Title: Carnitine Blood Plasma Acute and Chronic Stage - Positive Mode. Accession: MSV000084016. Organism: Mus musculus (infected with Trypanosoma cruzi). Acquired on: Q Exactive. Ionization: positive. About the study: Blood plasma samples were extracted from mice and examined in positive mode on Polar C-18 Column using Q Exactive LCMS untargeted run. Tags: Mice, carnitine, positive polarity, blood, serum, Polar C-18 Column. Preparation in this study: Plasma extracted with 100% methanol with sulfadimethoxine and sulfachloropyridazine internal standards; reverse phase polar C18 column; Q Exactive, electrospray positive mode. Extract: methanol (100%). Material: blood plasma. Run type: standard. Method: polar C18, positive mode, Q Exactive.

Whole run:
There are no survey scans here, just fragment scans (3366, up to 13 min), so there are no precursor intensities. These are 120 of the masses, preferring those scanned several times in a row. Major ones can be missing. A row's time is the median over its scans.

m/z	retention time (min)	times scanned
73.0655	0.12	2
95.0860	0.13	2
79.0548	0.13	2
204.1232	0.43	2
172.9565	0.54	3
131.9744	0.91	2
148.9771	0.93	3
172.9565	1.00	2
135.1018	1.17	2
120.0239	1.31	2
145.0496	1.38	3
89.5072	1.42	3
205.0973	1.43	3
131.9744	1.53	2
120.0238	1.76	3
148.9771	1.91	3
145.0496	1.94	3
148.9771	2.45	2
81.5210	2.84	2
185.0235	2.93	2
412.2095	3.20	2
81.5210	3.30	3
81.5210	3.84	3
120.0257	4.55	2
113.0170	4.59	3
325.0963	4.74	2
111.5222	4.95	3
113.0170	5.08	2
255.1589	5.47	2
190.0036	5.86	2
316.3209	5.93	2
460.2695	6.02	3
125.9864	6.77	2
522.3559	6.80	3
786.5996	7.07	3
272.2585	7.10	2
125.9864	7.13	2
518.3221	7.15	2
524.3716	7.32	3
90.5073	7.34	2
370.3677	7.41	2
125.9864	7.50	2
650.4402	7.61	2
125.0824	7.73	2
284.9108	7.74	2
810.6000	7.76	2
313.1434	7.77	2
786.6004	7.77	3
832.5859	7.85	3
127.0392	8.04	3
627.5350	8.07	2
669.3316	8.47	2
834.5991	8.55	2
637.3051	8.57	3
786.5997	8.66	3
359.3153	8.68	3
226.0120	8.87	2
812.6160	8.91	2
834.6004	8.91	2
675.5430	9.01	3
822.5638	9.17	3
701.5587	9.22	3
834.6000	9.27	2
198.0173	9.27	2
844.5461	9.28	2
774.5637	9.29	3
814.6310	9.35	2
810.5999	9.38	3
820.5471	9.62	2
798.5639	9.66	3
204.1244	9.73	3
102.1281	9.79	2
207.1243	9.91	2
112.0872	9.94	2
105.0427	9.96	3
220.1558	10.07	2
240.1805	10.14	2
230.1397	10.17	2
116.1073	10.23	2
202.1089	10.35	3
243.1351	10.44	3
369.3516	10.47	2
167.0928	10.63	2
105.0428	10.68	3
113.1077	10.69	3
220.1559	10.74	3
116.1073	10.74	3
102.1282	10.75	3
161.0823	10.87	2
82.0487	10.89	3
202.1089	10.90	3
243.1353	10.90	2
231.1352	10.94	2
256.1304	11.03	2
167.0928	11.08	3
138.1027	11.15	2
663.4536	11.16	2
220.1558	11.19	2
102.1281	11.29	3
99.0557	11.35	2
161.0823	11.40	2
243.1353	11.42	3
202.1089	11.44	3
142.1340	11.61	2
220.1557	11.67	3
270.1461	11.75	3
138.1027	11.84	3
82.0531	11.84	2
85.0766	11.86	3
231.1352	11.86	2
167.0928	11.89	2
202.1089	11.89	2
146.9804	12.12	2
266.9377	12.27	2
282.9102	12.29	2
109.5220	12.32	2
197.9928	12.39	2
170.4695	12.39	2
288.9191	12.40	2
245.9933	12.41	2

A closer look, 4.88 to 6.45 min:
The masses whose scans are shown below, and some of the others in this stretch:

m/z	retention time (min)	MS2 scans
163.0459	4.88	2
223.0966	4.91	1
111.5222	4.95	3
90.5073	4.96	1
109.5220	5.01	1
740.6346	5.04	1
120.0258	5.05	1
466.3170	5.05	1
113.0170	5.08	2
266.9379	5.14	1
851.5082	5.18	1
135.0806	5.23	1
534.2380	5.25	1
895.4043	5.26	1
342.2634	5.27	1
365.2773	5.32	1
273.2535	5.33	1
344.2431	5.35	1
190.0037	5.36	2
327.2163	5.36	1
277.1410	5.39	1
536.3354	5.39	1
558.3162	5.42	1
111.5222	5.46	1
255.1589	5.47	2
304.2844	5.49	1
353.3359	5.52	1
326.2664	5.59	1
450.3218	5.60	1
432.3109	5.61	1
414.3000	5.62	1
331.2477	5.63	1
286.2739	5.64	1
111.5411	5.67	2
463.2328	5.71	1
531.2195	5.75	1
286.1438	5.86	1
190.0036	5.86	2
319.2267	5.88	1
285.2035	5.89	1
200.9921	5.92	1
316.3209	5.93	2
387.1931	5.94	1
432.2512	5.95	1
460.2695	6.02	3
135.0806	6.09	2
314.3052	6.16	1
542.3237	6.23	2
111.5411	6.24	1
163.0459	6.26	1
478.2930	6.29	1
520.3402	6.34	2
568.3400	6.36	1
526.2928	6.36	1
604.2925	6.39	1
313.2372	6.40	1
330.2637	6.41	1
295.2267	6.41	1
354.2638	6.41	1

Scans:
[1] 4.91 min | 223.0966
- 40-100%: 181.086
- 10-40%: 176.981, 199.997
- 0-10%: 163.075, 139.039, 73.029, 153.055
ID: Mass differences fit C2H2O to 181.086. Fragments: 181.086 C10H13O3+, 163.075 C10H11O2+, 153.055 C8H9O3+, 139.039 C7H7O3+, 73.029 C3H5O2+. The ion is C12H15O4+. (p = 1.00)

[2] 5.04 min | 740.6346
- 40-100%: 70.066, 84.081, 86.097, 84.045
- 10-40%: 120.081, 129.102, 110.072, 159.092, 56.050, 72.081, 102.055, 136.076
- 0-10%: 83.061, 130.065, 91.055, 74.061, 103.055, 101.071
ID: Fragments with one fitting formula: 120.081 C8H10N+, 86.097 C5H12N+, 84.081 C5H10N+, 84.045 C4H6NO+, 70.066 C4H8N+. Often a marker: 120.081 (phenylalanine immonium), 86.097 (leucine or isoleucine immonium), 84.081 (lysine or pipecolate immonium); isomers are possible. No formula scored well. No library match.

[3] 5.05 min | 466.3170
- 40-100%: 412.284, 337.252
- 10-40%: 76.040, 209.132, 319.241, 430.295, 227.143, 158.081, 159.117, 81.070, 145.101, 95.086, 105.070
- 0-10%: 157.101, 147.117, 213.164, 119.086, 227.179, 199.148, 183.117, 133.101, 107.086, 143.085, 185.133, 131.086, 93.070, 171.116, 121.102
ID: Neutral losses: H4O2 (two waters) to 430.295. Level 2: glycocholic acid | C26H43NO6 | [M+H]+ | C1C(O)CCC2(C)C1CC(O)C1C2CC(O)C2(C)C(C(C)CCC(=O)NCC(=O)O)CCC12. Compound class: Lipids and lipid-like molecules > Steroids and steroid derivatives.

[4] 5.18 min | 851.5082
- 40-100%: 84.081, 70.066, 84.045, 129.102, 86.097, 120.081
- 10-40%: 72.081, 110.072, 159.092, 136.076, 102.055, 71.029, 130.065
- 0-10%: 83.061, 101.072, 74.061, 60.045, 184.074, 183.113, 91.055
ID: Fragments with one fitting formula: 120.081 C8H10N+, 86.097 C5H12N+, 84.081 C5H10N+, 84.045 C4H6NO+, 70.066 C4H8N+. Often a marker: 120.081 (phenylalanine immonium), 84.081 (lysine or pipecolate immonium), 84.045 (glutamate or glutamine fragment); isomers are possible. No formula scored well. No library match.

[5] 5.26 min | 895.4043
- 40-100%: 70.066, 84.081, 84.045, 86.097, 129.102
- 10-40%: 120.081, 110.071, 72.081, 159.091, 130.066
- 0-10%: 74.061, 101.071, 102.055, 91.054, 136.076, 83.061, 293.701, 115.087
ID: Fragments with one fitting formula: 120.081 C8H10N+, 86.097 C5H12N+, 84.081 C5H10N+, 84.045 C4H6NO+, 70.066 C4H8N+. Often a marker: 120.081 (phenylalanine immonium), 86.097 (leucine or isoleucine immonium), 84.081 (lysine or pipecolate immonium); isomers are possible. No formula scored well. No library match.

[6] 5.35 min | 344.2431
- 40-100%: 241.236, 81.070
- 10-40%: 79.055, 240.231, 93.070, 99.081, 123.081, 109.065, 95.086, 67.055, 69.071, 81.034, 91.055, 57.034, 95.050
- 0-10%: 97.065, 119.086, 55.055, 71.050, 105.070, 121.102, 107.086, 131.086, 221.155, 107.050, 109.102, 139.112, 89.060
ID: C18H34NO5+; most likely C18H30O5 as [M+NH4]+. No structure assigned. (p = 0.96)

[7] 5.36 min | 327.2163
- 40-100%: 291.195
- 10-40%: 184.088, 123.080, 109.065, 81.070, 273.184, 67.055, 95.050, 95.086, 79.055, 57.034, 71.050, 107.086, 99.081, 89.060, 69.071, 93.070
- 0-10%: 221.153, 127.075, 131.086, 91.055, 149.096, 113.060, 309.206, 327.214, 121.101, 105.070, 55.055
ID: Appears at about the same time as scan 6, and the two masses fit one molecule, C18H30O5, as [M+NH4]+ there and [M+H]+ here. The ion is then C18H31O5+.

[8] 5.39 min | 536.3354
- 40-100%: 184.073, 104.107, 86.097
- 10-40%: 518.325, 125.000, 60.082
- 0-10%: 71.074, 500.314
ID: Mass differences fit H2O to 518.325. A weak lead: LPC 18:2;O, C26H50NO8P, [M+H]+. (p = 0.95)

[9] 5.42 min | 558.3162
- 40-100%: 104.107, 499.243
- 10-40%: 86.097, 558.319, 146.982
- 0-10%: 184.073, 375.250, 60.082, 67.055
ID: Appears at about the same time as scan 8, and together they fit one molecule, C26H50NO8P, as [M+H]+ there and [M+Na]+ here. The ion is then C26H50NNaO8P+.

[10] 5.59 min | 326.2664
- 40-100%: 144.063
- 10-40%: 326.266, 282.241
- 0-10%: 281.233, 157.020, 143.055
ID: [M+Na]+ of C17H37NO3; a weak lead is N,N-bis(2-hydroxyethyl)tridecan-1-amine oxide, CCCCCCCCCCCCC[N+]([O-])(CCO)CCO or something close to it. (p = 0.50) Class: Organonitrogen compounds. Another ion of the same compound would help confirm this.

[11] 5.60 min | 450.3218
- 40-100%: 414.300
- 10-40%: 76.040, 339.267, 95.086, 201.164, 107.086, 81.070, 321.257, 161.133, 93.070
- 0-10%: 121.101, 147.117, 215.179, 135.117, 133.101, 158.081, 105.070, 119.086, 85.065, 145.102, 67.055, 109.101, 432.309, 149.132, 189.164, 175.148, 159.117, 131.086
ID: Neutral losses: H4O2 (two waters) to 414.300. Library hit: Glycoursodeoxycholic acid; C26H43NO5; [M+H]+; O=C(O)CNC(=O)CCC(C)C1CCC2C3C(O)CC4CC(O)CCC4(C)C3CCC12C. Alternative with the same formula: glycodeoxycholic acid (CC(CCC(=O)NCC(=O)O)C1CCC2C3CCC4CC(O)CCC4(C)C3CC(O)C12C). Class: Steroids and steroid derivatives.

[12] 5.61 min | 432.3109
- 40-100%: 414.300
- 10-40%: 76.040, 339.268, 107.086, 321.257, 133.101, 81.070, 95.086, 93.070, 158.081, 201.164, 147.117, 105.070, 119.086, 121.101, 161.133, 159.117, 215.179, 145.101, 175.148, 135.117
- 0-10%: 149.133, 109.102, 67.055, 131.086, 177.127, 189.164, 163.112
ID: Comes out with scan 11, and together they fit one molecule, C26H43NO5, as [M+H]+ there and [M+H-H2O]+ here. Assigned product ions: 414.300 C26H40NO3+, 339.268 C24H35O+, 76.040 C2H6NO2+. Neutral formula C26H43NO5 ([M+H-H2O]+); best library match Glycoursodeoxycholic acid, SMILES CC(CCC(=O)NCC(=O)O)C1CCC2C3C(O)CC4CC(O)CCC4(C)C3CCC12C. (Steroids and steroid derivatives)

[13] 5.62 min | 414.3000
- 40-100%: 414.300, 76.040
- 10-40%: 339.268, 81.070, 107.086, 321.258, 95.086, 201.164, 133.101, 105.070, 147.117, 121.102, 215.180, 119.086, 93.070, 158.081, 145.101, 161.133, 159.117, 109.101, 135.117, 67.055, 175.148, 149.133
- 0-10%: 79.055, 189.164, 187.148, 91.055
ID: Elutes with scan 11, and together they fit one molecule, C26H43NO5, as [M+H]+ there and [M+H-2H2O]+ here. So this ion is probably C26H40NO3+.

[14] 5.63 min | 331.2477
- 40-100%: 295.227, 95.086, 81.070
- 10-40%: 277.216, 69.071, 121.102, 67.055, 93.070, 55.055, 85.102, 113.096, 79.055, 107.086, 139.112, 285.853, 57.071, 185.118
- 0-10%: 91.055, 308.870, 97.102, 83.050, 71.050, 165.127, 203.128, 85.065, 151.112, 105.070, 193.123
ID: Assigned product ions: 295.227 C18H31O3+, 277.216 C18H29O2+, 95.086 C7H11+, 81.070 C6H9+. C18H35O5+; most likely C18H34O5 as [M+H]+. No structure assigned. (p = 0.93)

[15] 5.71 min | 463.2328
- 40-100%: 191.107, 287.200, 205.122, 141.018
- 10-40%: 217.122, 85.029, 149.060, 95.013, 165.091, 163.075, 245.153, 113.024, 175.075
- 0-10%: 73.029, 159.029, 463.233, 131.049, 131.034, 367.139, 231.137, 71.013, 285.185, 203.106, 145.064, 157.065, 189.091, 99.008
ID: Fragment formulas: 287.200 C19H27O2+, 205.122 C13H17O2+, 191.107 C12H15O2+, 141.018 C6H5O4+. The ion is C25H35O8+. (p = 0.98)

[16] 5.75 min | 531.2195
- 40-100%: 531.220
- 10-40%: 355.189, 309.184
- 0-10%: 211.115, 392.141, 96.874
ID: Fragment formulas: 355.189 C20H28NaO4+, 309.184 C19H26NaO2+. The ion is C26H36NaO10+. (p = 0.92)

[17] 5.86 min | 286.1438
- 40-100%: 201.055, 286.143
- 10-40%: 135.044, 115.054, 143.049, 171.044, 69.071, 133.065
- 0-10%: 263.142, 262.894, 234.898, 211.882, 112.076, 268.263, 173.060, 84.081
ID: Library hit: Piperine; C17H19NO3; [M+H]+; O=C(C=CC=Cc1ccc2c(c1)OCO2)N1CCCCC1. Compound class: Alkaloids and derivatives.

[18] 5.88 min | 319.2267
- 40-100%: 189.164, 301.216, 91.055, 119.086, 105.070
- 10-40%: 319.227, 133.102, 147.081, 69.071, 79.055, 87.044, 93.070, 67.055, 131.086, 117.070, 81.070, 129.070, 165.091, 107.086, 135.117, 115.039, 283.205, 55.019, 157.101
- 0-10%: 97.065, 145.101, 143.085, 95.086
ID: Fragment formulas: 301.216 C20H29O2+, 189.164 C14H21+, 91.055 C7H7+. The ion is C20H31O3+. (p = 0.99)

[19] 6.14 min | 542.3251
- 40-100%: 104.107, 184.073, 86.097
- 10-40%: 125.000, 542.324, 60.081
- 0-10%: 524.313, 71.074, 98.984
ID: Peaks explained: 184.073 C5H15NO4P+, 104.107 C5H14NO+. [M+H]+ of LPC 20:5, C28H48NO7P (rule-based lipid annotation).

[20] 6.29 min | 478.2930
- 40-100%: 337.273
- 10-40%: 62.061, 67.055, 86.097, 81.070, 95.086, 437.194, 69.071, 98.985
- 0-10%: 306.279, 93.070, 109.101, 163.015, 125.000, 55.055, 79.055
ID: Fragment formulas: 337.273 C21H37O3+, 62.061 C2H8NO+. lysophosphatidylethanolamine; LPE 18:2; C23H44NO7P; [M+H]+. The chain is known only by its carbons and double bonds.

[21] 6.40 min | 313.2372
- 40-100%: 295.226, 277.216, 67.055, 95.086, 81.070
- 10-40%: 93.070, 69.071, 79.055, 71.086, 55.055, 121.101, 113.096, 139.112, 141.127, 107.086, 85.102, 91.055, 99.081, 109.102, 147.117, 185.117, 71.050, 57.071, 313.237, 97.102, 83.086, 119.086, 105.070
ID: Fragment formulas: 295.226 C18H31O3+, 277.216 C18H29O2+, 95.086 C7H11+, 67.055 C5H7+. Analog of FA 18:3;O; mass difference +18.0106, +H2O. Ion formula C18H33O4+. Most simply water added: a hydrated form, or a less dehydrated ion of the same compound, position undetermined. Treat the relationship as a lead only.

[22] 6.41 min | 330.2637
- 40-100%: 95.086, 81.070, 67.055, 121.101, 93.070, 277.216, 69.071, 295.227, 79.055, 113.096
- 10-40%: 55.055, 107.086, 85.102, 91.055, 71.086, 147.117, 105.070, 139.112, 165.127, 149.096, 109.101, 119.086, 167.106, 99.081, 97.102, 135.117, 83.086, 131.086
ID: Mass differences fit H2O + NH3 to 295.227. Peaks explained: 95.086 C7H11+, 81.070 C6H9+. [M+NH4]+ of C18H32O4; a weak lead is CCCCCC1OC1CC1OC1CCCCCCCC(=O)O or something close to it. (p = 0.52).
Chance of each structure for C18H32O4 [M+NH4]+:
- CCCCCC1OC1CC1OC1CCCCCCCC(=O)O 0.41
- none of these 0.59

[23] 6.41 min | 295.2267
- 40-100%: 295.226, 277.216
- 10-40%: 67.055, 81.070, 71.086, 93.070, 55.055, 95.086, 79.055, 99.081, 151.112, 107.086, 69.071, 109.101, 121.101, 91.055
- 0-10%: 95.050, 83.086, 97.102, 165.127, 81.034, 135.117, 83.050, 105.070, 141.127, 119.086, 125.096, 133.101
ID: Comes out with scan 22, and together they fit one molecule, C18H32O4, as [M+NH4]+ there and [M+H-H2O]+ here. The ion is then C18H31O3+.

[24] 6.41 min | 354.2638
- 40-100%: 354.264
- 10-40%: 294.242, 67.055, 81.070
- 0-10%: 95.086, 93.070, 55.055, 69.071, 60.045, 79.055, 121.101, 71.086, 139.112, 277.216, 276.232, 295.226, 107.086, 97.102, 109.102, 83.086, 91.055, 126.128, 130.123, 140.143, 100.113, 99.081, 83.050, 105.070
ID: Fragment formulas: 294.242 C18H32NO2+, 81.070 C6H9+, 67.055 C5H7+. The ion is C20H36NO4+. (p = 0.99)

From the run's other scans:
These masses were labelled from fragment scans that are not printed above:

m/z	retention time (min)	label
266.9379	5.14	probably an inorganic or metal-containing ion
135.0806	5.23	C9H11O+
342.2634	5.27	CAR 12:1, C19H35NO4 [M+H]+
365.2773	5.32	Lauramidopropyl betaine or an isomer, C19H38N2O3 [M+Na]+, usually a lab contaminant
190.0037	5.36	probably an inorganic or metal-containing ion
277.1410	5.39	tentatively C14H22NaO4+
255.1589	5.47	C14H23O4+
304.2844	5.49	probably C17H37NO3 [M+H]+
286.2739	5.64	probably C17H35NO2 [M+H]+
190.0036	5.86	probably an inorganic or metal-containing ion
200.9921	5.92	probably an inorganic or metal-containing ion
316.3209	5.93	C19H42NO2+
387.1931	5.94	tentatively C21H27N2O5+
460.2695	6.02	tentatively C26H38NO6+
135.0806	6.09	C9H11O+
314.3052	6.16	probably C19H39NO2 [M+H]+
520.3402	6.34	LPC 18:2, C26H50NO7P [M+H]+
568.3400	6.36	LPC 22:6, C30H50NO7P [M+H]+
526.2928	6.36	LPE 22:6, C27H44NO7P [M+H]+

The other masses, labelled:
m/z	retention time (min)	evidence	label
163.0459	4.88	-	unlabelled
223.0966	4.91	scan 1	C12H15O4+
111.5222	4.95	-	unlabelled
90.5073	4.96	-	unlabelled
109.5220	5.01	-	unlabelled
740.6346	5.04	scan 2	unlabelled
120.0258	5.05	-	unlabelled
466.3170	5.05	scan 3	putatively glycocholic acid, C26H43NO6 [M+H]+
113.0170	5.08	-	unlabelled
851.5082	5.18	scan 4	unlabelled
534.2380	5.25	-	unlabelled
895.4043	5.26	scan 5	unlabelled
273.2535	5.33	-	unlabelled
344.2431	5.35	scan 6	probably C18H30O5 [M+NH4]+
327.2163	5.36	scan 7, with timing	probably [M+H]+ of the molecule that gives 344.2431 (C18H30O5)
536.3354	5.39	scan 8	tentatively LPC 18:2;O, C26H50NO8P [M+H]+
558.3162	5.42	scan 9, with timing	probably [M+Na]+ of the molecule that gives 536.3354 (tentatively LPC 18:2;O)
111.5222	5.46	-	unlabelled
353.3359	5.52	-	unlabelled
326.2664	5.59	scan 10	tentatively N,N-bis(2-hydroxyethyl)tridecan-1-amine oxide or an isomer, C17H37NO3 [M+Na]+, usually a lab contaminant
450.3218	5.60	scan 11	putatively Glycoursodeoxycholic acid or an isomer, C26H43NO5 [M+H]+
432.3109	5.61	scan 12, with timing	probably [M+H-H2O]+ of the molecule that gives 450.3218 (putatively Glycoursodeoxycholic acid or an isomer)
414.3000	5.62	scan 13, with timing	probably [M+H-2H2O]+ of the molecule that gives 450.3218 (putatively Glycoursodeoxycholic acid or an isomer)
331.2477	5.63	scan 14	probably C18H34O5 [M+H]+
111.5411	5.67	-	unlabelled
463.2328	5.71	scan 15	C25H35O8+
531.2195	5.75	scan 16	C26H36NaO10+
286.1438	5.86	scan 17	putatively Piperine, C17H19NO3 [M+H]+
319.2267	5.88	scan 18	C20H31O3+
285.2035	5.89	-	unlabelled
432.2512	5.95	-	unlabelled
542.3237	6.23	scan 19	LPC 20:5, C28H48NO7P [M+H]+
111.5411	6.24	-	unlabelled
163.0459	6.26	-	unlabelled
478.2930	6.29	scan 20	LPE 18:2, C23H44NO7P [M+H]+
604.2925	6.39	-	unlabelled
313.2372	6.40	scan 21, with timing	probably [M+H]+ of the molecule that gives 330.2637 (tentatively CCCCCC1OC1CC1OC1CCCCCCCC(=O)O or an isomer)
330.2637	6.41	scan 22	tentatively CCCCCC1OC1CC1OC1CCCCCCCC(=O)O or an isomer, C18H32O4 [M+NH4]+
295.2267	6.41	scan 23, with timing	probably [M+H-H2O]+ of the molecule that gives 330.2637 (tentatively CCCCCC1OC1CC1OC1CCCCCCCC(=O)O or an isomer)
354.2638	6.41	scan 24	C20H36NO4+

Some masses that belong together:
- At 5.35 min, 2 masses probably come from one molecule, C18H30O5: 344.2431 [M+NH4]+ and 327.2163 [M+H]+.
- At 5.39 min, 2 masses probably come from one molecule, tentatively LPC 18:2;O (C26H50NO8P): 536.3354 [M+H]+ and 558.3162 [M+Na]+.
- At 5.60 min, 3 masses probably come from one molecule, putatively Glycoursodeoxycholic acid or an isomer (C26H43NO5): 450.3218 [M+H]+, 432.3109 [M+H-H2O]+ and 414.3000 [M+H-2H2O]+.
- At 6.41 min, 3 masses probably come from one molecule, tentatively CCCCCC1OC1CC1OC1CCCCCCCC(=O)O or an isomer (C18H32O4): 330.2637 [M+NH4]+, 313.2372 [M+H]+ and 295.2267 [M+H-H2O]+.